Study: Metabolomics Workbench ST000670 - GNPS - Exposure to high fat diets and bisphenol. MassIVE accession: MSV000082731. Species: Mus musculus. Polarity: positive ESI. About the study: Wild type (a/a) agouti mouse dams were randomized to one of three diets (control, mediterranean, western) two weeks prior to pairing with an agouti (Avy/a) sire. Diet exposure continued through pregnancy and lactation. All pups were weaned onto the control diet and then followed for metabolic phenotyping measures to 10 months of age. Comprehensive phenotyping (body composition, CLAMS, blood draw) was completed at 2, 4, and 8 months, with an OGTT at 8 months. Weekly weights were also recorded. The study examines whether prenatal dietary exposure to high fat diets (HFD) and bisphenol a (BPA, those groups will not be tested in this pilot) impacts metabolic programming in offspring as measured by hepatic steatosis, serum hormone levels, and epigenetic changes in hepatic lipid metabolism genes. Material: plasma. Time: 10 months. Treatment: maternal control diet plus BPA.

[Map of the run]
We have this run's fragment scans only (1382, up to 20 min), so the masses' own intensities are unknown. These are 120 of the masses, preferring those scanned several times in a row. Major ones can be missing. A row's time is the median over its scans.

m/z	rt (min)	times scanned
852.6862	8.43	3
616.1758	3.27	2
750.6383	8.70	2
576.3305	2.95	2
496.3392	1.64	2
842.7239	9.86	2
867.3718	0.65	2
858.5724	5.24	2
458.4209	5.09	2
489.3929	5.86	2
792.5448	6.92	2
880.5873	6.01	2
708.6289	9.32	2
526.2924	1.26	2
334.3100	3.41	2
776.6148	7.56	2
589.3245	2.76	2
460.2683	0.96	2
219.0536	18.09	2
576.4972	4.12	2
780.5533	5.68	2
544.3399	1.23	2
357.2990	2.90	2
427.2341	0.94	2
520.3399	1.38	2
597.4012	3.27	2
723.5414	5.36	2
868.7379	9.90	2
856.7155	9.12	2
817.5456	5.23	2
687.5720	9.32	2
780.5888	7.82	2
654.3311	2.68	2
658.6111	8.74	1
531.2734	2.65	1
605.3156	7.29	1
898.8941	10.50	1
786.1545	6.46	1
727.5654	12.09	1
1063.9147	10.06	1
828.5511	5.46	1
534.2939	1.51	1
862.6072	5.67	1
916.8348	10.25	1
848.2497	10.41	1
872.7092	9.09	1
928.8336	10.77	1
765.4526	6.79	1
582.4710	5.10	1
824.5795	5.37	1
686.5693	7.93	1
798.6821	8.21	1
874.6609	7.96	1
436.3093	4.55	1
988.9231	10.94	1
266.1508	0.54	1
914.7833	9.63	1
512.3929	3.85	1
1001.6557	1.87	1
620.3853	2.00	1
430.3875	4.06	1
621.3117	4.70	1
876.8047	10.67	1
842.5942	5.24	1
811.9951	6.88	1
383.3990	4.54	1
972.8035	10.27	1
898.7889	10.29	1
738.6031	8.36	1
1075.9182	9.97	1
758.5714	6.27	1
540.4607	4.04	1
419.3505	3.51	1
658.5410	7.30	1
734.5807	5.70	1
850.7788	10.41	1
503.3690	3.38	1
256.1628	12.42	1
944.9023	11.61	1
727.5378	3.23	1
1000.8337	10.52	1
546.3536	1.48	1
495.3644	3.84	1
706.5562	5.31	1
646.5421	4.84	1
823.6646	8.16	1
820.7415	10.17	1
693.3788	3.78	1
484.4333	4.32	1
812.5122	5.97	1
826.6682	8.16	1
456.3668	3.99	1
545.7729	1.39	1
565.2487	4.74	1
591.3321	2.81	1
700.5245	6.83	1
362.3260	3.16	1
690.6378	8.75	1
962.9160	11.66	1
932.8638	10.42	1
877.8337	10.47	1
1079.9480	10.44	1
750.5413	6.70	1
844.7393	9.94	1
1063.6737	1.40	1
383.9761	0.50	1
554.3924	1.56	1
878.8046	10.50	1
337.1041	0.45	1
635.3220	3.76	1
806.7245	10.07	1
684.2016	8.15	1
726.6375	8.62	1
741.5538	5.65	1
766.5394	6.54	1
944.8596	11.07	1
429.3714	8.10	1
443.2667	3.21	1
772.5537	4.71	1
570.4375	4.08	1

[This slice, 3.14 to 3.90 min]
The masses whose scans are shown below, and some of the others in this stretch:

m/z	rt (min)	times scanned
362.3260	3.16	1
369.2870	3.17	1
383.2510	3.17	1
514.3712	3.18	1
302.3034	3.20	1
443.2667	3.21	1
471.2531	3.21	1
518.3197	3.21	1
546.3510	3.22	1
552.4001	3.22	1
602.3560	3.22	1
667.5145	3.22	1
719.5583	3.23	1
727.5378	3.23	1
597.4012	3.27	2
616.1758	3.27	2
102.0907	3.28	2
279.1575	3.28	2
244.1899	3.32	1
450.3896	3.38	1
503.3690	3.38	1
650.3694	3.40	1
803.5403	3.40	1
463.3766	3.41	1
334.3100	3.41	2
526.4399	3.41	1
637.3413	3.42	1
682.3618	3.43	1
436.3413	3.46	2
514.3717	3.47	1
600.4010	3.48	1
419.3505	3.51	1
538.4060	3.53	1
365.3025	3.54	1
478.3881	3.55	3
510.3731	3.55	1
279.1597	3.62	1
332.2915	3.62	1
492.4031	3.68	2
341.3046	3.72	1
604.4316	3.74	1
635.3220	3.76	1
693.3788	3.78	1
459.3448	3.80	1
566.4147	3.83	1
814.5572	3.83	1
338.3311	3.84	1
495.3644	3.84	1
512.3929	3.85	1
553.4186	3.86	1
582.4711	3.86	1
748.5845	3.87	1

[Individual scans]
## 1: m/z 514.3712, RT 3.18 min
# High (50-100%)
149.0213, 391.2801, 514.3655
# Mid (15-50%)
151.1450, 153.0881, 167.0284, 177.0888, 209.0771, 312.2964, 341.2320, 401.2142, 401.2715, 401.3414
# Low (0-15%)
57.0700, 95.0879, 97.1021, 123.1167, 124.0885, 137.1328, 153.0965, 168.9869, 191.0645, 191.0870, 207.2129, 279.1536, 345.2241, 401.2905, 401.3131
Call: Fragments with one fitting formula: 137.1328 C10H17+, 123.1167 C9H15+, 97.1021 C7H13+, 57.0700 C4H9+.

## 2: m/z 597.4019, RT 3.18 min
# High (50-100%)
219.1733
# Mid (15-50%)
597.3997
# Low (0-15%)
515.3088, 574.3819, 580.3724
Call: Ion formula probably C34H53N4O5+.
Assigned peaks: 219.1733: C15H23O+; 580.3724: C34H50N3O5+ (loss of NH3); 597.3997: C34H53N4O5+ precursor
Structure candidates for C34H49N3O5 [M+NH4]+, most likely first: Cn1c(=O)n(Cc2cc(C(C)(C)C)c(O)c(C(C)(C)C)c2)c(=O)n(Cc2cc(C(C)(C)C)c(O)c(C(C)(C)C)c2)c1=O: 0.50; something else: 0.50

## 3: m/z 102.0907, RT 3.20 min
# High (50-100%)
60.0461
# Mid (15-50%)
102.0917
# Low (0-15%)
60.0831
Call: Ion formula probably C5H12NO+. Much of the strong signal is not assigned to this ion.

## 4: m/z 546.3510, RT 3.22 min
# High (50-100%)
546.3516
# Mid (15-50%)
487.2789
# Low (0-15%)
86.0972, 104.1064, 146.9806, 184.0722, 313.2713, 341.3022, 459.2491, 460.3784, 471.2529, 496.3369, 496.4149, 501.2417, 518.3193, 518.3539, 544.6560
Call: Likely formula C26H54NO7P ([M+Na]+, ion C26H54NNaO7P+). Class: Glycerophospholipids.
Assigned peaks: 104.1064: C5H14NO+; 146.9806: C2H5NaO4P+; 313.2713: C19H37O3+; 341.3022: C21H41O3+; 459.2491: C21H41NaO7P+ (loss of C5H13N); 487.2789: C23H45NaO7P+ (loss of C3H9N); 496.3369: C24H51NO7P+ (loss of C2H3Na); 518.3193: C24H50NNaO7P+ (loss of C2H4); 518.3539: C25H54NNaO6P+ (loss of CO); 546.3516: C26H54NNaO7P+ precursor

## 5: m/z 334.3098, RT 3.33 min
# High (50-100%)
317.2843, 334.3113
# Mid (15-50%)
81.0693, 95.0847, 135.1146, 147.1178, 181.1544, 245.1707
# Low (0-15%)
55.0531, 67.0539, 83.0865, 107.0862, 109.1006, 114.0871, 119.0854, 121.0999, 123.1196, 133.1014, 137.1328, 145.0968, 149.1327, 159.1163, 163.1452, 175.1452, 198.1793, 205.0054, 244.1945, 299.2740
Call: The ion is C22H40NO+. A better scan would help confirm this.
Assigned peaks: 55.0531: C4H7+; 67.0539: C5H7+; 81.0693: C6H9+; 83.0865: C6H11+; 95.0847: C7H11+; 107.0862: C8H11+; 109.1006: C8H13+; 119.0854: C9H11+; 121.0999: C9H13+; 133.1014: C10H13+; 137.1328: C10H17+; 147.1178: C11H15+; 149.1327: C11H17+; 159.1163: C12H15+; 299.2740: C22H35+ (loss of H2O + NH3); 317.2843: C22H37O+ (loss of NH3); 334.3113: C22H40NO+ precursor

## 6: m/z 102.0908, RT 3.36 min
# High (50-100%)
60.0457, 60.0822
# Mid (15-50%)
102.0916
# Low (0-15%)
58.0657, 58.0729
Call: Ion formula probably C5H12NO+.
Assigned peaks: 60.0457: C2H6NO+ (loss of C3H6); 60.0822: C3H10N+ (loss of C2H2O); 102.0916: C5H12NO+ precursor

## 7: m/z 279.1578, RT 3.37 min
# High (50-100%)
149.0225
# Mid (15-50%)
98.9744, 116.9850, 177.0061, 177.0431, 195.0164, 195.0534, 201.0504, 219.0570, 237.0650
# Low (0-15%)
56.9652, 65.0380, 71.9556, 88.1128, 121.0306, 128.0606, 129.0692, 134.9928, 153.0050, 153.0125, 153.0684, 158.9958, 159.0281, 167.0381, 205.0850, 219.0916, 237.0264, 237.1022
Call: Ion formula probably C16H23O4+. A better scan would help confirm this. Much of the strong signal is not assigned to this ion.

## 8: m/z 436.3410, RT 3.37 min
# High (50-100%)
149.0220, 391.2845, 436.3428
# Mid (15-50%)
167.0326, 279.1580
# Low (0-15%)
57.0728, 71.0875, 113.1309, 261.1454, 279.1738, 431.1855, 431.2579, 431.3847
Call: Likely formula C26H42O4 ([M+NH4]+, ion C26H46NO4+). Class: Benzene and substituted derivatives.
Assigned peaks: 113.1309: C8H17+; 149.0220: C8H5O3+; 167.0326: C8H7O4+; 279.1580: C16H23O4+; 391.2845: C24H39O4+ (loss of C2H7N); 436.3428: C26H46NO4+ precursor

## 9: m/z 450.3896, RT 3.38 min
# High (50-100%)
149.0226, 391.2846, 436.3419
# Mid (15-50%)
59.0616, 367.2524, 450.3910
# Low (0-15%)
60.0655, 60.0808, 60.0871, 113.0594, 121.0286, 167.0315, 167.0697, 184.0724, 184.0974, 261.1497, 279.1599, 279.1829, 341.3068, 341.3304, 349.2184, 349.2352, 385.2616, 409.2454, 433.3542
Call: Fragments with one fitting formula: 60.0808 C3H10N+, 59.0616 C2H7N2+.

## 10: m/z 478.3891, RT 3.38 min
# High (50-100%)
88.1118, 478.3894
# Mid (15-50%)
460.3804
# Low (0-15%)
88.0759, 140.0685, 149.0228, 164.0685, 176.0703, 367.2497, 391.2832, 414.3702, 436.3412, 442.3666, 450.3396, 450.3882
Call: The ion is C29H52NO4+.
Assigned peaks: 88.0759: C4H10NO+; 88.1118: C5H14N+; 149.0228: C8H5O3+; 391.2832: C24H39O4+ (loss of C5H13N); 414.3702: C28H48NO+ (loss of CH2O2 + H2O); 436.3412: C26H46NO4+ (loss of C3H6); 442.3666: C29H48NO2+ (loss of 2 H2O); 460.3804: C29H50NO3+ (loss of H2O); 478.3894: C29H52NO4+ precursor

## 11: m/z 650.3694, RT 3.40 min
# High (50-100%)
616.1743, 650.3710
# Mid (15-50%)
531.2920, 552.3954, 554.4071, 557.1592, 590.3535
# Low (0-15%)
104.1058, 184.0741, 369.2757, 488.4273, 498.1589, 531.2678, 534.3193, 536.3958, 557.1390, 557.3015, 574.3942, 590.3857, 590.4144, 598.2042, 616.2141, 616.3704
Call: Precursor loses H3PO4 to 552.3954. Fragments with one fitting formula: 104.1058 C5H14NO+.

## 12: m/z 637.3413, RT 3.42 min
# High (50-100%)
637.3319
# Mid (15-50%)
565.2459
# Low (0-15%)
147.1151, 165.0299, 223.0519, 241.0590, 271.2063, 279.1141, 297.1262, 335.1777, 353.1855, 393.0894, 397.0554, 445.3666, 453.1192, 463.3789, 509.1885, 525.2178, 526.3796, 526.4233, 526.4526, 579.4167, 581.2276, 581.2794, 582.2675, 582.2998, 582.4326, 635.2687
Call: Candidate ion formulas, none certain: C34H55O7P2+ 0.22. Precursor loses C4H8 to 581.2794.

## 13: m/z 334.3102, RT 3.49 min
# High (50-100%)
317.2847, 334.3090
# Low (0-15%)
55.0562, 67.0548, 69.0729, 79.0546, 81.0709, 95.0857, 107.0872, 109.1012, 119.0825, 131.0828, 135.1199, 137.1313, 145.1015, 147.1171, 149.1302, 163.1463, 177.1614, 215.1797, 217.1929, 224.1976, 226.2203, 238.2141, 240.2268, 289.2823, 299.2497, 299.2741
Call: The ion is C22H40NO+.
Assigned peaks: 67.0548: C5H7+; 79.0546: C6H7+; 81.0709: C6H9+; 95.0857: C7H11+; 109.1012: C8H13+; 137.1313: C10H17+; 145.1015: C11H13+; 147.1171: C11H15+; 163.1463: C12H19+; 217.1929: C16H25+; 238.2141: C15H28NO+ (loss of C7H12); 299.2741: C22H35+ (loss of H2O + NH3); 317.2847: C22H37O+ (loss of NH3); 334.3090: C22H40NO+ precursor

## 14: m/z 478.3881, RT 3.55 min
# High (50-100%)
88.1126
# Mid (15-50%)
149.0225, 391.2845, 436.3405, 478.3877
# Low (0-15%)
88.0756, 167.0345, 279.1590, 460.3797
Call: Ion formula probably C29H52NO4+.
Assigned peaks: 88.0756: C4H10NO+; 88.1126: C5H14N+; 149.0225: C8H5O3+; 279.1590: C16H23O4+; 391.2845: C24H39O4+ (loss of C5H13N); 436.3405: C26H46NO4+ (loss of C3H6); 478.3877: C29H52NO4+ precursor

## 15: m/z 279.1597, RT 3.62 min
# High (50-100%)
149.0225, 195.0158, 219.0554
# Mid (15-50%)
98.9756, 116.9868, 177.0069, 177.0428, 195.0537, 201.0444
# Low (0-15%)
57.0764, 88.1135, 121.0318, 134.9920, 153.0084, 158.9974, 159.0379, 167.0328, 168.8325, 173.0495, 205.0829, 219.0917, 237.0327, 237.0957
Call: Likely formula C16H22O4 ([M+H]+, ion C16H23O4+). Much of the strong signal is not assigned to this ion.

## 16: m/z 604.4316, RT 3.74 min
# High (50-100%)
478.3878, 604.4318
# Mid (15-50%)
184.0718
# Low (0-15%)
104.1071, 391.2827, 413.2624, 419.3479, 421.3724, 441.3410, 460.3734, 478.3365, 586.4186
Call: [M+H]+ of LPC 24:2, C32H62NO7P (rule-based lipid annotation).
Assigned peaks: 184.0718: C5H15NO4P+; 419.3479: C27H47O3+; 478.3878: C29H52NO4+; 586.4186: C32H61NO6P+ (loss of H2O); 604.4318: C32H63NO7P+ precursor

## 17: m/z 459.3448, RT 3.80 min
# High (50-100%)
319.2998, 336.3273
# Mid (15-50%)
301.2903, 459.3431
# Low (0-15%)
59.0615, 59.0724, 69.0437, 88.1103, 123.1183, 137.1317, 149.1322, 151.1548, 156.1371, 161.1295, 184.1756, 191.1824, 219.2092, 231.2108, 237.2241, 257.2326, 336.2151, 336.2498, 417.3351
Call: Candidate ion formulas, none certain: C24H47N2O6+ 0.09. Fragments with one fitting formula: 59.0615 C2H7N2+.

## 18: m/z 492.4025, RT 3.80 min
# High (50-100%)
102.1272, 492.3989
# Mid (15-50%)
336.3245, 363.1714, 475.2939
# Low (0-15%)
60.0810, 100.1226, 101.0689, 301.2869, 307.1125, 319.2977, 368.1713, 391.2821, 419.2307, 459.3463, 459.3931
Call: Ion formula probably C30H54NO4+. A better scan would help confirm this.
Assigned peaks: 102.1272: C6H16N+; 301.2869: C22H37+; 319.2977: C22H39O+; 336.3245: C22H42NO+; 391.2821: C24H39O4+; 492.3989: C30H54NO4+ precursor

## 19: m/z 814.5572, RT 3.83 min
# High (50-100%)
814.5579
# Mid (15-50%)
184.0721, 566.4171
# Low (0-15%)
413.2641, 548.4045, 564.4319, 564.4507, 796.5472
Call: Likely formula C44H80NO10P ([M+H]+, ion C44H81NO10P+).
Assigned peaks: 184.0721: C5H15NO4P+; 548.4045: C29H59NO6P+; 566.4171: C29H61NO7P+; 796.5472: C44H79NO9P+ (loss of H2O); 814.5579: C44H81NO10P+ precursor
Structure candidates, most likely first: CCC=CCC(O)C=CC1C2CC(OO2)C1CC=CCCCC(=O)OC(COCCCCCCCCCCCCCCCC)COP(=O)([O-])OCC[N+](C)(C)C as [M+H]+: 0.11; p-isopgf2-pc, CCCCCCCCCCCCCCCC(=O)OCC(COP(=O)([O-])OCC[N+](C)(C)C)OC(=O)CCCC=CCC1C(O)CC(O)C1C=CC(O)CCCCC as [M+H-H2O]+: 0.04; something else: 0.85

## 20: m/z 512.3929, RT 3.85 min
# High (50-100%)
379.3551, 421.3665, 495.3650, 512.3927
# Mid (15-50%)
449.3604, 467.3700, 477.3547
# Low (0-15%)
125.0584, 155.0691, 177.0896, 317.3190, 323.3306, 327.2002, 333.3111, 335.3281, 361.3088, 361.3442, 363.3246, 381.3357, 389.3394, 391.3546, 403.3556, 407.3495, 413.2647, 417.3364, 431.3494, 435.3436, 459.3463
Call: Likely formula C29H50O6 ([M+NH4]+, ion C29H54NO6+).
Assigned peaks: 125.0584: C7H9O2+; 155.0691: C8H11O3+; 177.0896: C11H13O2+; 317.3190: C23H41+; 323.3306: C22H43O+; 335.3281: C23H43O+; 361.3088: C24H41O2+; 361.3442: C25H45O+; 363.3246: C24H43O2+; 379.3551: C25H47O2+; 381.3357: C24H45O3+; 389.3394: C26H45O2+; 391.3546: C26H47O2+; 403.3556: C27H47O2+; 407.3495: C26H47O3+; 417.3364: C27H45O3+; 421.3665: C27H49O3+ (loss of C2H5NO3); 431.3494: C28H47O3+; 435.3436: C27H47O4+ (loss of C2H7NO2); 449.3604: C28H49O4+ (loss of CH5NO2); 459.3463: C29H47O4+ (loss of 2 H2O + NH3); 467.3700: C28H51O5+ (loss of CH3NO); 477.3547: C29H49O5+ (loss of H2O + NH3); 495.3650: C29H51O6+ (loss of NH3); 512.3927: C29H54NO6+ precursor

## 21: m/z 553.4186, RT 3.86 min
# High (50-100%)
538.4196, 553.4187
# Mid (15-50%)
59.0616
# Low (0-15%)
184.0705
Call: Ion formula probably C31H57N2O6+. Another ion of the same compound would help confirm this. Much of the strong signal is not assigned to this ion.

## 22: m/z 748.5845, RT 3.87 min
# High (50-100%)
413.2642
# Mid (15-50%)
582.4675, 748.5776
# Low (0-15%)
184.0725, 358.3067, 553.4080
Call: Candidate ion formulas, none certain: C41H83NO8P+ 0.48.

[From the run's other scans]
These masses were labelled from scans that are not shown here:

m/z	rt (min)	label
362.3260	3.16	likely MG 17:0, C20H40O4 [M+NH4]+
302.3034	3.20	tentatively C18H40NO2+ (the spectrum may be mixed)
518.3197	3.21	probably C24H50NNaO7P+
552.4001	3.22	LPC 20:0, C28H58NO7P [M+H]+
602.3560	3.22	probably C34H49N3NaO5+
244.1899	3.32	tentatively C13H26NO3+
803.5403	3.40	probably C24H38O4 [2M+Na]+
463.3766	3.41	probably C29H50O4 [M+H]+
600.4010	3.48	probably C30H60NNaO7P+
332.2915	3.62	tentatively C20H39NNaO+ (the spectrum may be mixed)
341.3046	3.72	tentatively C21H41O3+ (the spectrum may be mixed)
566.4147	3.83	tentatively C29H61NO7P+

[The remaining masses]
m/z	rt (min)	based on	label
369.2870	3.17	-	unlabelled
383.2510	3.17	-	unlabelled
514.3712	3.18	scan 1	unlabelled
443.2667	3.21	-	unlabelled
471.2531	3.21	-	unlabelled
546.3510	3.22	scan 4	probably C26H54NO7P [M+Na]+
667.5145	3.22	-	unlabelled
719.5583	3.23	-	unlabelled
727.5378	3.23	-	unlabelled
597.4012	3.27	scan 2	tentatively C34H53N4O5+
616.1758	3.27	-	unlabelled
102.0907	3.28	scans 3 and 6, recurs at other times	tentatively C5H12NO+ (the spectrum may be mixed) (perhaps background, or a peak's tail)
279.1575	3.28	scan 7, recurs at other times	tentatively C16H23O4+ (the spectrum may be mixed) (perhaps background, or a peak's tail)
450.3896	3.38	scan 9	unlabelled
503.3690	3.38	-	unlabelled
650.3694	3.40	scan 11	unlabelled
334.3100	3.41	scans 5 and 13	probably C22H40NO+
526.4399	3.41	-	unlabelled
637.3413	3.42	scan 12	unlabelled
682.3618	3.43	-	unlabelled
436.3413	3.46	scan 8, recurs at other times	probably C26H42O4 [M+NH4]+ (perhaps background, or a peak's tail)
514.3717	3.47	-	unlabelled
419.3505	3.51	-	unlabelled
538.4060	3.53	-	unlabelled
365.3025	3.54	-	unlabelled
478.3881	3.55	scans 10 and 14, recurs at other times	C29H52NO4+ (perhaps background, or a peak's tail)
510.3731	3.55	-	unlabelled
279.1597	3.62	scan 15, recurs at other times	probably C16H22O4 [M+H]+ (the spectrum may be mixed) (perhaps background, or a peak's tail)
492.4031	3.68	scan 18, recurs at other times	tentatively C30H54NO4+ (perhaps background, or a peak's tail)
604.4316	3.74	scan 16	LPC 24:2, C32H62NO7P [M+H]+
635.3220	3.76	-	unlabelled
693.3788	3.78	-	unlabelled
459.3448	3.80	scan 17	unlabelled
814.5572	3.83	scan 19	probably C44H80NO10P [M+H]+
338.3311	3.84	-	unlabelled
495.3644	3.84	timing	probably [M+H]+ of the molecule that gives 512.3929 (C29H50O6)
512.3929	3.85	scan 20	probably C29H50O6 [M+NH4]+
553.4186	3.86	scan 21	tentatively C31H57N2O6+ (the spectrum may be mixed)
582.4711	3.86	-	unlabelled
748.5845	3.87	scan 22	unlabelled

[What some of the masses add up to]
- At 3.85 min, 2 masses probably come from one molecule, C29H50O6: 512.3929 [M+NH4]+ and 495.3644 [M+H]+.